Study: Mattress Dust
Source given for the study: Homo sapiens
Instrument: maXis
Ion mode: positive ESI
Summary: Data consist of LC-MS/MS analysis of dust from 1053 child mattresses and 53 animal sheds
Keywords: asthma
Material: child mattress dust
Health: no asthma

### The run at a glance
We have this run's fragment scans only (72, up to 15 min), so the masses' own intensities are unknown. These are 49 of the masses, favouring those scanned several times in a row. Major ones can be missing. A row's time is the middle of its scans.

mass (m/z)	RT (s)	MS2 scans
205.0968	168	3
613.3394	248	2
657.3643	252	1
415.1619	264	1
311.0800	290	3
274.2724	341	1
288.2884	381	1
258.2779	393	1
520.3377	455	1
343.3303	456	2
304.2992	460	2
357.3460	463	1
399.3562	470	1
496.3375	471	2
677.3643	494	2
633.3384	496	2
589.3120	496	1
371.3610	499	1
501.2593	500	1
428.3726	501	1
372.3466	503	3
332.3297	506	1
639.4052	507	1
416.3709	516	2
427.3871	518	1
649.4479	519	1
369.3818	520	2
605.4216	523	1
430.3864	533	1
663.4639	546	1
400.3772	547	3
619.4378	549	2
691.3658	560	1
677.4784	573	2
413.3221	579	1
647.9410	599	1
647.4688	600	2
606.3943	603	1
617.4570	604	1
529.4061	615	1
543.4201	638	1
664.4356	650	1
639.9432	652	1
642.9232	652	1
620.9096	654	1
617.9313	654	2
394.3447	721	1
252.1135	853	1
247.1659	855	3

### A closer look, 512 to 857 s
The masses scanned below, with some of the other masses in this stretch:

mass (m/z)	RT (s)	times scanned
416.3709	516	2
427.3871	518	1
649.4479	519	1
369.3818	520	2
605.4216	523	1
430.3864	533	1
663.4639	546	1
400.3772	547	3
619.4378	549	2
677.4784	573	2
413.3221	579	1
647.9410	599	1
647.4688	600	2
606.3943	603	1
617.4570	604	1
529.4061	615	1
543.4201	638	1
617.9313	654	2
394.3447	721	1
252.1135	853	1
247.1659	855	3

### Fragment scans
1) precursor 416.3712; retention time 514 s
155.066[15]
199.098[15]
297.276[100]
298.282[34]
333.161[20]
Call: The ion is C24H50NO4+. A better scan would help confirm this.
Peaks: m/z 297.276 C19H37O2+

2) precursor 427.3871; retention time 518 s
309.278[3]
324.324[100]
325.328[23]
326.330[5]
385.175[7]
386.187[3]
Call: [M+H]+ of C25H50N2O3; a weak lead is carboxymethyl-dimethyl-[3-(octadecanoylamino)propyl]azanium, CCCCCCCCCCCCCCCCCC(=O)NCCC[N+](C)(C)CC(=O)[O-] or something close to it.
Peaks: m/z 324.324 C21H42NO+

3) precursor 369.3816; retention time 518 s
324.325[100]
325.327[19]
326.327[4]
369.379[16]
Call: [M+H]+ of C23H48N2O; probably Stearamidopropyl dimethylamine, CCCCCCCCCCCCCCCCCC(=O)NCCCN(C)C or a near isomer.
Peaks: m/z 324.325 C21H42NO+ loss of C2H7N

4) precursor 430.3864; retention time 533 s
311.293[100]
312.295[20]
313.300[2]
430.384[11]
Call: [M]+ of C25H52NO4; a weak lead is bis(2-hydroxyethyl)-methyl-(2-octadecanoyloxyethyl)azanium, CCCCCCCCCCCCCCCCCC(=O)OCC[N+](C)(CCO)CCO or something close to it.
Peaks: m/z 311.293 C20H39O2+; m/z 430.384 C25H52NO4+ precursor

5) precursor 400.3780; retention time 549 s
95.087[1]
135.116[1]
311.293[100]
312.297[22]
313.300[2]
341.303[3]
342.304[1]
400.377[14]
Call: [M]+ of C24H50NO3; a weak lead is 2-hydroxyethyl-dimethyl-(2-octadecanoyloxyethyl)azanium, CCCCCCCCCCCCCCCCCC(=O)OCC[N+](C)(C)CCO or something close to it.
Peaks: m/z 311.293 C20H39O2+ loss of C4H11NO; m/z 400.377 C24H50NO3+ precursor

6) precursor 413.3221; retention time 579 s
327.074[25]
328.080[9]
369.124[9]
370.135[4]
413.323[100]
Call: The ion is C22H46NaO5+. This ion alone may not settle the call.

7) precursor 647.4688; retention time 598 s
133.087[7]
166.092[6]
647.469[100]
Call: C33H68NaO10+; most likely C33H68O10 as [M+Na]+. No structure assigned. A better scan would help confirm this.
Peaks: m/z 133.087 C6H13O3+; m/z 647.469 C33H68NaO10+ precursor
Structure candidates for C33H68O10 [M+Na]+, most likely first: CCCCCCCCCCCCCCCOCCOCCOCCOCCOCCOCCOCCOCCOCCO (0.17); CCCCCCCCCCCCOCC(C)OCC(C)OCC(C)OCCOCCOCCOCCOCCOCCO (0.07); CCCCCCCCCCCCCOCCOCCOCCOCCOCCOCCOCCOCCOCCOCC (0.06); none of these (0.70)

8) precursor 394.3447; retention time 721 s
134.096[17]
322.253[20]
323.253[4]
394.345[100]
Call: Tentatively DODPA, CC(C)(C)CC(C)(C)c1ccc(Nc2ccc(C(C)(C)CC(C)(C)C)cc2)cc1 (C28H43N, [M+H]+).
Peaks: m/z 134.096 C9H12N+; m/z 322.253 C23H32N+ loss of C5H12; m/z 394.345 C28H44N+ precursor
Structure candidates for C28H43N [M+H]+, most likely first: DODPA, CC(C)(C)CC(C)(C)c1ccc(Nc2ccc(C(C)(C)CC(C)(C)C)cc2)cc1 (0.69); CCCCCC(C)(C)c1ccc(Nc2ccc(C(C)(C)CCCCC)cc2)cc1 (0.12); CCC(C)(C)C(C)(C)c1ccc(Nc2ccc(C(C)(C)C(C)(C)CC)cc2)cc1 (0.04); none of these (0.15)

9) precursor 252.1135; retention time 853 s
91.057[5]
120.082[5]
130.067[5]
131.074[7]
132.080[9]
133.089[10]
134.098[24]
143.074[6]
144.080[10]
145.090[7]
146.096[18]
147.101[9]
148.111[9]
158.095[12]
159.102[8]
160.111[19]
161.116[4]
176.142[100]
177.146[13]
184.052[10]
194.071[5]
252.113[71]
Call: Losses from the precursor: C5H8 to 184.052. Tentative formulas, best first: C14H19ClNO+ 0.12. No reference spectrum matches.

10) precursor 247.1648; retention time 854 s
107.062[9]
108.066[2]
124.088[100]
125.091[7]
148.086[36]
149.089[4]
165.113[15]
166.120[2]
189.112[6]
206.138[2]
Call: Ion formula probably C12H19N6+.
Peaks: m/z 107.062 C6H7N2+; m/z 124.088 C6H10N3+; m/z 148.086 C8H10N3+ loss of C4H9N3; m/z 165.113 C8H13N4+ loss of C4H6N2; m/z 189.112 C10H13N4+ loss of C2H6N2

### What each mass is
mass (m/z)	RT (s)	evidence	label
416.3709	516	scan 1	probably C24H50NO4+
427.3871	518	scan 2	tentatively carboxymethyl-dimethyl-[3-(octadecanoylamino)propyl]azanium or an isomer, C25H50N2O3 [M+H]+, usually a lab contaminant
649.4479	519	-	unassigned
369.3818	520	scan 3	likely Stearamidopropyl dimethylamine or an isomer, C23H48N2O [M+H]+, usually a lab contaminant
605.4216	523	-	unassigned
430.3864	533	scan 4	tentatively bis(2-hydroxyethyl)-methyl-(2-octadecanoyloxyethyl)azanium or an isomer, C25H52NO4 [M]+, usually a lab contaminant
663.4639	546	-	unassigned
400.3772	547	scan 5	tentatively 2-hydroxyethyl-dimethyl-(2-octadecanoyloxyethyl)azanium or an isomer, C24H50NO3 [M]+, usually a lab contaminant
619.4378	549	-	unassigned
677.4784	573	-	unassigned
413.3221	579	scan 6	probably C22H46NaO5+
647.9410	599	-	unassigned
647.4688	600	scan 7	probably C33H68O10 [M+Na]+
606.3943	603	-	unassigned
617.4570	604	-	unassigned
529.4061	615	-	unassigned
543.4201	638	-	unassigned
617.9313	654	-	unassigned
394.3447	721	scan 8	tentatively DODPA, C28H43N [M+H]+, usually a lab contaminant
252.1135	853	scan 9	unassigned
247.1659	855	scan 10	tentatively C12H19N6+